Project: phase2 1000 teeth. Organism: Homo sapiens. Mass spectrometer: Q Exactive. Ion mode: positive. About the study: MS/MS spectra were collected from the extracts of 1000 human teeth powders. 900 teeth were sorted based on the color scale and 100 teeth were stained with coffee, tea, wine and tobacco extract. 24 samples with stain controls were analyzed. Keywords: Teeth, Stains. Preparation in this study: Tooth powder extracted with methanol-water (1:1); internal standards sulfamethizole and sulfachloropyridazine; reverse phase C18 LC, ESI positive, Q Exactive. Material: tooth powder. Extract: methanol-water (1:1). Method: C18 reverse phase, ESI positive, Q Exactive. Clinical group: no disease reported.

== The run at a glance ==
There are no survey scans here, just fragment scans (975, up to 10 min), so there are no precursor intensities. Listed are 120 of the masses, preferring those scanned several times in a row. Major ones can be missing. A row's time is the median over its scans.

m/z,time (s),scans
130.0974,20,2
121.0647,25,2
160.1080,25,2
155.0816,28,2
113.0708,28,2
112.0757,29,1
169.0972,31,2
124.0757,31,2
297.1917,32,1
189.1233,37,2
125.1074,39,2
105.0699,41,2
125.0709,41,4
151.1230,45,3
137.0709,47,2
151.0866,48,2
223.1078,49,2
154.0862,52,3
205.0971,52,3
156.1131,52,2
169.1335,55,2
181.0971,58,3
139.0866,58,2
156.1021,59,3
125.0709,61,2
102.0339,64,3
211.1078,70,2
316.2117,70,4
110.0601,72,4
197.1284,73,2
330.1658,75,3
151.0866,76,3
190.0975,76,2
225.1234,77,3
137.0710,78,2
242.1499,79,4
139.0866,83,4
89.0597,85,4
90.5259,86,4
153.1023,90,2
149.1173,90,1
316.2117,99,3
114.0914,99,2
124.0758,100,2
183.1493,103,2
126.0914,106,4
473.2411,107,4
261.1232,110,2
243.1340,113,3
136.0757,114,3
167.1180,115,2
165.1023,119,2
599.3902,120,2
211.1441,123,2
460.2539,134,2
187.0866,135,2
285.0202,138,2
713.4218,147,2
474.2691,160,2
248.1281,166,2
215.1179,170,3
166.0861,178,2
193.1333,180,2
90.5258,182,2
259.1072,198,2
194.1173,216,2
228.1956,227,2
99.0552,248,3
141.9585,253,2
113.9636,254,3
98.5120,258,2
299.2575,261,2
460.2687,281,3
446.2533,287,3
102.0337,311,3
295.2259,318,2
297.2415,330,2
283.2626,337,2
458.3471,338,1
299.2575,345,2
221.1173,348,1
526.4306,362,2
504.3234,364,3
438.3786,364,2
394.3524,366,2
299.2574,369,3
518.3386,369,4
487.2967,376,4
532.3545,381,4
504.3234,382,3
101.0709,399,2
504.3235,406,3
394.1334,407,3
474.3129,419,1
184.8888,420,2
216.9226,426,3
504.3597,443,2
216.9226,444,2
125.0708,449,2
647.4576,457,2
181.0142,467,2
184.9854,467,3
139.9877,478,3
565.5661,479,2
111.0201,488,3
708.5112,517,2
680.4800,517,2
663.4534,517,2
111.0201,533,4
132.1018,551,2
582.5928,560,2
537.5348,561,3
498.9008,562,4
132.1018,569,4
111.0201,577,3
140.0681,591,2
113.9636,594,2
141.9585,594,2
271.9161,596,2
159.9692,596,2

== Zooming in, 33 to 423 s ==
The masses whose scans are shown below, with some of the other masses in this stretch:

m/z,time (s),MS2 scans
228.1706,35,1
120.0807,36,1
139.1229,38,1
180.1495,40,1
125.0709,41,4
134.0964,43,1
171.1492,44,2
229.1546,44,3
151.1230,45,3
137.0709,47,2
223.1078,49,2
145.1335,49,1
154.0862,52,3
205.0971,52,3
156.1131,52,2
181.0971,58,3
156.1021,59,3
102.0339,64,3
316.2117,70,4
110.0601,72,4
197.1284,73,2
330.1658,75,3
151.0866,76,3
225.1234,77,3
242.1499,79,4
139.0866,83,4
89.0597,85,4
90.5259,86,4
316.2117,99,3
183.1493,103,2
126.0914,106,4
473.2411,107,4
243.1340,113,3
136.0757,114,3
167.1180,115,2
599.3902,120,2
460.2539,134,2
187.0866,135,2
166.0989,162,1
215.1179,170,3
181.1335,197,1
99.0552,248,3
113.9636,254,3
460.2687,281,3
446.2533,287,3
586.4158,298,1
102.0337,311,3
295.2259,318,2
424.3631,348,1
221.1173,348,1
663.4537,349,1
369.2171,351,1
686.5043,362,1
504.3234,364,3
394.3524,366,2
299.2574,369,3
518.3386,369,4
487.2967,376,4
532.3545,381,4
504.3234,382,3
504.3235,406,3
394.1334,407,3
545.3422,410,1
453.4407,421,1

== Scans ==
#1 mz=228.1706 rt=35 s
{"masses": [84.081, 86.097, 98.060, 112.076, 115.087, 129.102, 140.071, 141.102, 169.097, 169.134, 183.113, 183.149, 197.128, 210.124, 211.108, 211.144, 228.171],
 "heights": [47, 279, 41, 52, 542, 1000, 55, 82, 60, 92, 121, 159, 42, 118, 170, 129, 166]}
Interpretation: C11H22N3O2+; most likely C11H21N3O2 as [M+H]+. No structure assigned. Confidence 0.81.
Peak assignments: 84.081 C5H10N+; 86.097 C5H12N+; 98.060 C5H8NO+; 112.076 C6H10NO+; 115.087 C5H11N2O+; 129.102 C6H13N2O+; 140.071 C7H10NO2+; 141.102 C7H13N2O+; 169.097 C8H13N2O2+; 169.134 C9H17N2O+; 183.113 C9H15N2O2+; 183.149 C10H19N2O+; 197.128 C10H17N2O2+; 211.144 C11H19N2O2+; 228.171 C11H22N3O2+ precursor

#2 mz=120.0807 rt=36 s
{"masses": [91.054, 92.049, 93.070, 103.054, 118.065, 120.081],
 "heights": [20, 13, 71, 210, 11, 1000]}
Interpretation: Composition C8H10N+; not identified further. Confidence 1.00.
Peak assignments: 91.054 C7H7+; 92.049 C6H6N+; 93.070 C7H9+; 103.054 C8H7+; 120.081 C8H10N+ precursor

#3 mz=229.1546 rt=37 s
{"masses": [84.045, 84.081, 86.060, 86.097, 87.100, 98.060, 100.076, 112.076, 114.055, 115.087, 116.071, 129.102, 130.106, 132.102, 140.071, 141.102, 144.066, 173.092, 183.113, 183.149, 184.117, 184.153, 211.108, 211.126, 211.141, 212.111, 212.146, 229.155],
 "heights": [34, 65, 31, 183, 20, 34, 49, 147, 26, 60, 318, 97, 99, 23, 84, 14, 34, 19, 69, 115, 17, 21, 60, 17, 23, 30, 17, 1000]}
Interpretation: C11H21N2O3+; most likely C11H20N2O3 as [M+H]+. No structure assigned. Confidence 0.94. Class: Carboxylic acids and derivatives.
Peak assignments: 84.045 C4H6NO+; 84.081 C5H10N+; 86.060 C4H8NO+; 86.097 C5H12N+; 98.060 C5H8NO+; 100.076 C5H10NO+; 112.076 C6H10NO+; 114.055 C5H8NO2+; 115.087 C5H11N2O+; 116.071 C5H10NO2+; 129.102 C6H13N2O+; 132.102 C6H14NO2+; 140.071 C7H10NO2+; 141.102 C7H13N2O+; 144.066 C6H10NO3+; 173.092 C7H13N2O3+; 183.113 C9H15N2O2+; 183.149 C10H19N2O+; 229.155 C11H21N2O3+ precursor
Candidates for C11H20N2O3 [M+H]+, with the chance of each: Leucylproline, CC(C)CC(N)C(=O)N1CCCC1C(=O)O, p=5%; Pro-ile, CCC(C)C(NC(=O)C1CCCN1)C(=O)O, p=4%; H-Ile-Pro-OH, CCC(C)C(N)C(=O)N1CCCC1C(=O)O, p=4%; something else, p=87%

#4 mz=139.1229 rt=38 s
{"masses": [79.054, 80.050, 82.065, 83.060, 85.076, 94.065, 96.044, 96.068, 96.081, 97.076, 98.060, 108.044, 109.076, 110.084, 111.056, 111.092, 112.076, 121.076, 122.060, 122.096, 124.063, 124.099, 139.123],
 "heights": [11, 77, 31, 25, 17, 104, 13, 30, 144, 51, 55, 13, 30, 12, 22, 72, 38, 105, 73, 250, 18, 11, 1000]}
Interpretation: C8H15N2+; most likely C8H14N2 as [M+H]+. No structure assigned. Confidence 0.91.
Peak assignments: 79.054 C6H7+; 80.050 C5H6N+; 82.065 C5H8N+; 83.060 C4H7N2+; 85.076 C4H9N2+; 94.065 C6H8N+; 96.081 C6H10N+; 97.076 C5H9N2+; 109.076 C6H9N2+; 111.092 C6H11N2+; 122.096 C8H12N+; 139.123 C8H15N2+ precursor

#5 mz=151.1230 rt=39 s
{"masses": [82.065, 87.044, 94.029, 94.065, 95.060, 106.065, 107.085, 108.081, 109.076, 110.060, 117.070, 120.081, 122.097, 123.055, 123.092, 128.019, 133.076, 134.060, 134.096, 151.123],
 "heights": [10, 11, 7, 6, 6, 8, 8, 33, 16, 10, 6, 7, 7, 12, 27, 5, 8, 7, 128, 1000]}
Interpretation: C9H15N2+; most likely C9H14N2 as [M+H]+. No structure assigned. Confidence 0.72.
Peak assignments: 82.065 C5H8N+; 94.065 C6H8N+; 95.060 C5H7N2+; 106.065 C7H8N+; 107.085 C8H11+; 108.081 C7H10N+; 109.076 C6H9N2+; 120.081 C8H10N+; 122.097 C8H12N+; 123.092 C7H11N2+; 134.096 C9H12N+; 151.123 C9H15N2+ precursor

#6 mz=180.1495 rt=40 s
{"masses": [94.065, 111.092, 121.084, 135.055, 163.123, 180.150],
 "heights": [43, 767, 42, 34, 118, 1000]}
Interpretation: Composition C10H18N3+; not identified further. Confidence 0.99.
Peak assignments: 94.065 C6H8N+; 111.092 C6H11N2+; 163.123 C10H15N2+; 180.150 C10H18N3+ precursor

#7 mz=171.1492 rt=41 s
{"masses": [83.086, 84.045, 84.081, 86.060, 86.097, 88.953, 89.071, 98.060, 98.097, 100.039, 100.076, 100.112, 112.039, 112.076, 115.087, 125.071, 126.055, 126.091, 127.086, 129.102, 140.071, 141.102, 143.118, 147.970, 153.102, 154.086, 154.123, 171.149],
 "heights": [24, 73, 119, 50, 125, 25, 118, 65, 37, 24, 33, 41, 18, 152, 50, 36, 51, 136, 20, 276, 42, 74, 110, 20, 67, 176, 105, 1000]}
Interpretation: C9H19N2O+; most likely C9H18N2O as [M+H]+. No structure assigned. Confidence 0.96.
Peak assignments: 83.086 C6H11+; 84.045 C4H6NO+; 84.081 C5H10N+; 86.060 C4H8NO+; 86.097 C5H12N+; 89.071 C3H9N2O+; 98.060 C5H8NO+; 98.097 C6H12N+; 100.076 C5H10NO+; 100.112 C6H14N+; 112.076 C6H10NO+; 115.087 C5H11N2O+; 126.091 C7H12NO+; 127.086 C6H11N2O+; 129.102 C6H13N2O+; 141.102 C7H13N2O+; 143.118 C7H15N2O+; 154.123 C9H16NO+; 171.149 C9H19N2O+ precursor

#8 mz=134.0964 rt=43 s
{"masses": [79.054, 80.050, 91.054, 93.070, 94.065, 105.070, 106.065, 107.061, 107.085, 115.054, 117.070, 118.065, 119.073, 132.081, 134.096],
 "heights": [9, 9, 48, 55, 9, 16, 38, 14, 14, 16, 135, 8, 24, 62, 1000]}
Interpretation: Comes out with scan 5, and the two masses fit one molecule, C9H14N2, as [M+H]+ there and [M+H-NH3]+ here. That would make the ion C9H12N+.
Peak assignments: 79.054 C6H7+; 80.050 C5H6N+; 91.054 C7H7+; 93.070 C7H9+; 94.065 C6H8N+; 105.070 C8H9+; 106.065 C7H8N+; 107.085 C8H11+; 117.070 C9H9+; 118.065 C8H8N+; 134.096 C9H12N+ precursor

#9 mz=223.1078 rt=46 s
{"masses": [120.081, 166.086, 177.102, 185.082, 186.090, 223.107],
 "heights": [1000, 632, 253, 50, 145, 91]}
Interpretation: Level 2: Glycyl-L-phenylalanine | C11H14N2O3 | [M+H]+ | NCC(=O)NC(Cc1ccccc1)C(=O)O Isomers are not excluded.
Peak assignments: 120.081 C8H10N+ phenylalanine immonium; 166.086 C9H12NO2+ (piece *NC(Cc1ccccc1)C(=O)O); 177.102 C10H13N2O+; 223.107 C11H15N2O3+ precursor

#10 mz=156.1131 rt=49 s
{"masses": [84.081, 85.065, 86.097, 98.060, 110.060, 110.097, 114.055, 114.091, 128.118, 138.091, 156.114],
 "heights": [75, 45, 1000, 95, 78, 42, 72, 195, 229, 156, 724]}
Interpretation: C7H14N3O+; most likely C7H13N3O as [M+H]+. No structure assigned. Confidence 0.96.
Peak assignments: 84.081 C5H10N+; 85.065 C5H9O+; 86.097 C5H12N+; 98.060 C5H8NO+; 110.060 C6H8NO+; 114.091 C6H12NO+; 128.118 C6H14N3+; 156.114 C7H14N3O+ precursor
Candidates for C7H13N3O [M+H]+, with the chance of each: 2-amino-4-(2-methylpropyl)-1,4-dihydroimidazol-5-one, CC(C)CC1N=C(N)NC1=O, p=23%; 2-amino-4-butyl-1,4-dihydroimidazol-5-one, CCCCC1N=C(N)NC1=O, p=8%; 4-imino-5-(2-methylpropyl)imidazolidin-2-one, CC(C)CC1NC(=O)NC1=N, p=4%; something else, p=65%

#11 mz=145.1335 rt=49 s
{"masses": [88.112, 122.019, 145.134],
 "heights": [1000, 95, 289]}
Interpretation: C7H17N2O+; most likely C7H16N2O as [M+H]+. No structure assigned. Confidence 0.99.
Peak assignments: 88.112 C5H14N+; 145.134 C7H17N2O+ precursor
Candidates for C7H16N2O [M+H]+, with the chance of each: 2-amino-N-(3-methylbutyl)acetamide, CC(C)CCNC(=O)CN (in silico), p=4%; 2-amino-N-(2-methylbutyl)acetamide, CCC(C)CNC(=O)CN (in silico), p=4%; 2-amino-N-pentylacetamide, CCCCCNC(=O)CN (in silico), p=3%; something else, p=89%

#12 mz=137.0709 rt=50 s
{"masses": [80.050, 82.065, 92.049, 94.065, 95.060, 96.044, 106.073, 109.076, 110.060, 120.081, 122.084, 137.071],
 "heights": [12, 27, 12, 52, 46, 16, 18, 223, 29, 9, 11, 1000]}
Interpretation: Composition C7H9N2O+; not identified further. Confidence 1.00.
Peak assignments: 80.050 C5H6N+; 82.065 C5H8N+; 92.049 C6H6N+; 94.065 C6H8N+; 95.060 C5H7N2+; 96.044 C5H6NO+; 109.076 C6H9N2+; 110.060 C6H8NO+; 137.071 C7H9N2O+ precursor

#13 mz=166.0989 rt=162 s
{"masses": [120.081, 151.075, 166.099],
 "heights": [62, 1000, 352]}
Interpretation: Best ion formula, uncertain: C8H17KN+. Another ion of the same compound would help confirm this. Confidence 0.53.

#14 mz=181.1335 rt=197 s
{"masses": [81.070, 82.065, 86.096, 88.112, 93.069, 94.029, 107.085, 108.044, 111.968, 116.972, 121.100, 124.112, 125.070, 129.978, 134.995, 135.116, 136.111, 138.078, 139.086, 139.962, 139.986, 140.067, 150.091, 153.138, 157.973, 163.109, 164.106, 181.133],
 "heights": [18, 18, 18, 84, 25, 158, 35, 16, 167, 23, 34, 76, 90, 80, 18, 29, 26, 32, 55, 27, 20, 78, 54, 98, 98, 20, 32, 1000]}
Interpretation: C10H17N2O+; most likely C10H16N2O as [M+H]+. No structure assigned. This scan alone may not settle the call. Confidence 0.71.
Peak assignments: 81.070 C6H9+; 82.065 C5H8N+; 86.096 C5H12N+; 88.112 C5H14N+; 93.069 C7H9+; 94.029 C5H4NO+; 107.085 C8H11+; 108.044 C6H6NO+; 121.100 C9H13+; 124.112 C8H14N+; 125.070 C6H9N2O+; 136.111 C9H14N+; 138.078 C7H10N2O+•; 139.086 C7H11N2O+; 150.091 C9H12NO+; 164.106 C10H14NO+; 181.133 C10H17N2O+ precursor

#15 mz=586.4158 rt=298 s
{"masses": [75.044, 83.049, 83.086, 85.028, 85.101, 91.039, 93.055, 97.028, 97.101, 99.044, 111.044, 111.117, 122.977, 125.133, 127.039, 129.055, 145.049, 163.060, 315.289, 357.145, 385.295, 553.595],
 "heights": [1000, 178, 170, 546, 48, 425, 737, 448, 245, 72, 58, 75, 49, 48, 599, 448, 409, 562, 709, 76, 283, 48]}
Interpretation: By mass alone: 129.055 C6H9O3+, 127.039 C6H7O3+, 111.117 C8H15+, 99.044 C5H7O2+, 97.101 C7H13+, 97.028 C5H5O2+, 93.055 C3H9O3+, 91.039 C3H7O3+, 85.028 C4H5O2+, 83.086 C6H11+, 83.049 C5H7O+, 75.044 C3H7O2+. Candidate ion formulas, none certain: C28H60NO11+, score 0.48. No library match.

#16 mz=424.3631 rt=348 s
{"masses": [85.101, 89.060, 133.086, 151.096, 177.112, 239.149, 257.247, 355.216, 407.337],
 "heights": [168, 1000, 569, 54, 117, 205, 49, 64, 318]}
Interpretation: Likely Laureth-5, CCCCCCCCCCCCOCCOCCOCCOCCOCCO or a close isomer (C22H46O6, [M+NH4]+). Confidence 0.82. Class: Organooxygen compounds.
Peak assignments: 85.101 C6H13+; 151.096 C6H15O4+; 239.149 C10H23O6+; 407.337 C22H47O6+

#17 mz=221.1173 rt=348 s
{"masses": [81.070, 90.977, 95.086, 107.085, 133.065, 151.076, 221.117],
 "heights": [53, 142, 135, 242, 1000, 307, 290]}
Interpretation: C13H17O3+; most likely C13H16O3 as [M+H]+. No structure assigned. Confidence 0.80.
Peak assignments: 81.070 C6H9+; 95.086 C7H11+; 107.085 C8H11+; 133.065 C9H9O+; 151.076 C9H11O2+; 221.117 C13H17O3+ precursor
Candidates for C13H16O3 [M+H]+, with the chance of each: Cc1cc(C)cc(C(=O)OCC=CCO)c1 (in silico), p=5%; Cc1ccc(C(=O)OCC=CCO)c(C)c1 (in silico), p=5%; Cc1cccc(C(=O)OCC=CCO)c1C (in silico), p=4%; something else, p=86%

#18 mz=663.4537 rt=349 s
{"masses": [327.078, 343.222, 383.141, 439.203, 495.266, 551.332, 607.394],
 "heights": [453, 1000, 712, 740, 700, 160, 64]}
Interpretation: Composition C42H64O4P+; not identified further. Confidence 0.95. Class: Organic phosphoric acids and derivatives.
Peak assignments: 327.078 C18H16O4P+; 383.141 C22H24O4P+; 439.203 C26H32O4P+; 495.266 C30H40O4P+; 607.394 C38H56O4P+

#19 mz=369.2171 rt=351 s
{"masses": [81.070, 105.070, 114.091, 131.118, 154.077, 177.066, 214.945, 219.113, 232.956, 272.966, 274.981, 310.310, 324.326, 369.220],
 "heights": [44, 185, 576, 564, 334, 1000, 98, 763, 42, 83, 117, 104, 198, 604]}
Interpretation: Best ion formula, uncertain: C22H29N2O3+. Confidence 0.51.
Peak assignments: 81.070 C6H9+; 105.070 C8H9+; 114.091 C6H12NO+; 131.118 C6H15N2O+; 154.077 C12H10+•; 177.066 C9H9N2O2+; 219.113 C12H15N2O2+; 369.220 C22H29N2O3+ precursor

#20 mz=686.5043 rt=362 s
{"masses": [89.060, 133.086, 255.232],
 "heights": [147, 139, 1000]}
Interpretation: [M+NH4]+ of C34H68O12; a weak lead is CCCCCCCCCCCCCC(=O)OCCOCCOCCOCCOCCOCCOCCOCCOCCOCCO or something close to it. Confidence 0.62.
Peak assignments: 89.060 C4H9O2+; 133.086 C6H13O3+; 255.232 C16H31O2+

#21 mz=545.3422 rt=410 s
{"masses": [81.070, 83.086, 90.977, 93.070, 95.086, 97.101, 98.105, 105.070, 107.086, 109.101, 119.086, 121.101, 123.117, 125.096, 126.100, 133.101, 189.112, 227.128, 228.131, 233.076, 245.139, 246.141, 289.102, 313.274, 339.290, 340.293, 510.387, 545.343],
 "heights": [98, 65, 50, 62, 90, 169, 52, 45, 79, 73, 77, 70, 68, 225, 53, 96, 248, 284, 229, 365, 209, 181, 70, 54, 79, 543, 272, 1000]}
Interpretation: By mass alone: 133.101 C10H13+, 125.096 C8H13O+, 123.117 C9H15+, 121.101 C9H13+, 119.086 C9H11+, 109.101 C8H13+, 107.086 C8H11+, 105.070 C8H9+, 97.101 C7H13+, 95.086 C7H11+, 93.070 C7H9+, 83.086 C6H11+, 81.070 C6H9+. No formula scored well. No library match.

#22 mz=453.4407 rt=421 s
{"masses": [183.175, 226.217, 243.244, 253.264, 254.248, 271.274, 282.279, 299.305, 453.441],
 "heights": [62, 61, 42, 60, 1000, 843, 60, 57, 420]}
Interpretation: Likely N-[4-(dodecanoylamino)butyl]dodecanamide, CCCCCCCCCCCC(=O)NCCCCNC(=O)CCCCCCCCCCC or a close isomer (C28H56N2O2, [M+H]+). Confidence 0.70.
Peak assignments: 183.175 C12H23O+; 226.217 C14H28NO+; 243.244 C14H31N2O+; 253.264 C16H33N2+; 254.248 C16H32NO+; 271.274 C16H35N2O+; 282.279 C18H36NO+; 299.305 C18H39N2O+; 453.441 C28H57N2O2+ precursor

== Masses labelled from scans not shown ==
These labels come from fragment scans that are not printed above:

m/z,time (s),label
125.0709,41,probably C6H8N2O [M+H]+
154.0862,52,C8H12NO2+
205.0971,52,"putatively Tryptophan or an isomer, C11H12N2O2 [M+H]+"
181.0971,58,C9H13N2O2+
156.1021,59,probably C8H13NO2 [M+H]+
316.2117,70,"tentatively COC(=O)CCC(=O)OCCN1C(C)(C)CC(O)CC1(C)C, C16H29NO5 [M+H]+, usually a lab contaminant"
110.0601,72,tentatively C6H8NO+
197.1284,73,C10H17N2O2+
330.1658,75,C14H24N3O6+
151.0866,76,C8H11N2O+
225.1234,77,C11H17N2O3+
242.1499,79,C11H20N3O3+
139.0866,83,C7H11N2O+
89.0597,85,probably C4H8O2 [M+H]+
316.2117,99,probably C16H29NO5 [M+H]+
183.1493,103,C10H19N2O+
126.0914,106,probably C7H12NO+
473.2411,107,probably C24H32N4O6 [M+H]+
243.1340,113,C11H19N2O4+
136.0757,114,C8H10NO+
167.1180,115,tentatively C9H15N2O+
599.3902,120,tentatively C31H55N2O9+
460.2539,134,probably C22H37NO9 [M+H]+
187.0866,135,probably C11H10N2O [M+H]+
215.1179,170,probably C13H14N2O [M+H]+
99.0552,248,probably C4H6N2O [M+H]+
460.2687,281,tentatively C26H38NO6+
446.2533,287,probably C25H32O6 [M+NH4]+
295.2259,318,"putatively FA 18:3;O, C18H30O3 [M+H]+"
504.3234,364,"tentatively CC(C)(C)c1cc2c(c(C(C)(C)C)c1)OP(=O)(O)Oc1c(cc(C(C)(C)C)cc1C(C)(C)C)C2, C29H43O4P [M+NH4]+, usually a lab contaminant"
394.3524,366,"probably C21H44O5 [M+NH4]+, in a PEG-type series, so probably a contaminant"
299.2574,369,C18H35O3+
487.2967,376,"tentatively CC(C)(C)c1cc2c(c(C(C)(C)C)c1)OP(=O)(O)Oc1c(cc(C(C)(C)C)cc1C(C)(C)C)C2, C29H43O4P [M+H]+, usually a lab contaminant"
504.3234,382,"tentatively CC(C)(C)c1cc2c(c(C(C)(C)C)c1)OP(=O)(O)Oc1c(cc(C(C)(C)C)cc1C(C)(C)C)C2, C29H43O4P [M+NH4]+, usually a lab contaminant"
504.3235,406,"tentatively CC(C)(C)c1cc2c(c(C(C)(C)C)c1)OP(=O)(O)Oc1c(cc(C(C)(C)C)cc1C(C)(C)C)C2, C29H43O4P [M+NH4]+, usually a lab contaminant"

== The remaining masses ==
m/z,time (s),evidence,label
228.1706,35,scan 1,probably C11H21N3O2 [M+H]+
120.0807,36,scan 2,C8H10N+
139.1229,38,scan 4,probably C8H14N2 [M+H]+
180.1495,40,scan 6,C10H18N3+
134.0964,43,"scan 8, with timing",probably [M+H-NH3]+ of the molecule that gives 151.1230 (C9H14N2)
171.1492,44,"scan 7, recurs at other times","probably C9H18N2O [M+H]+ (perhaps background, or a peak's tail)"
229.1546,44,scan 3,probably C11H20N2O3 [M+H]+
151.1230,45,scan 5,probably C9H14N2 [M+H]+
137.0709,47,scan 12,C7H9N2O+
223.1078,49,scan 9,"putatively Glycyl-L-phenylalanine, C11H14N2O3 [M+H]+"
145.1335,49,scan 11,probably C7H16N2O [M+H]+
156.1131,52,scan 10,probably C7H13N3O [M+H]+
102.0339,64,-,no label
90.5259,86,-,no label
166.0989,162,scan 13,tentatively C8H17KN+
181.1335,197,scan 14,probably C10H16N2O [M+H]+
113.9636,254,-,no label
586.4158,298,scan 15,no label
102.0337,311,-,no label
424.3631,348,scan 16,"likely Laureth-5 or an isomer, C22H46O6 [M+NH4]+, usually a lab contaminant"
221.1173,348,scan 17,probably C13H16O3 [M+H]+
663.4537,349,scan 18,C42H64O4P+
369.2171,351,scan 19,tentatively C22H29N2O3+
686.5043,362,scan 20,"tentatively CCCCCCCCCCCCCC(=O)OCCOCCOCCOCCOCCOCCOCCOCCOCCOCCO or an isomer, C34H68O12 [M+NH4]+, usually a lab contaminant"
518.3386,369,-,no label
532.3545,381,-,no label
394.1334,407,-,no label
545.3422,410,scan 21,no label
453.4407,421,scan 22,"likely N-[4-(dodecanoylamino)butyl]dodecanamide or an isomer, C28H56N2O2 [M+H]+"

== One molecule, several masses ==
- At 45 s, 2 masses probably come from one molecule, C9H14N2: 151.1230 [M+H]+ and 134.0964 [M+H-NH3]+.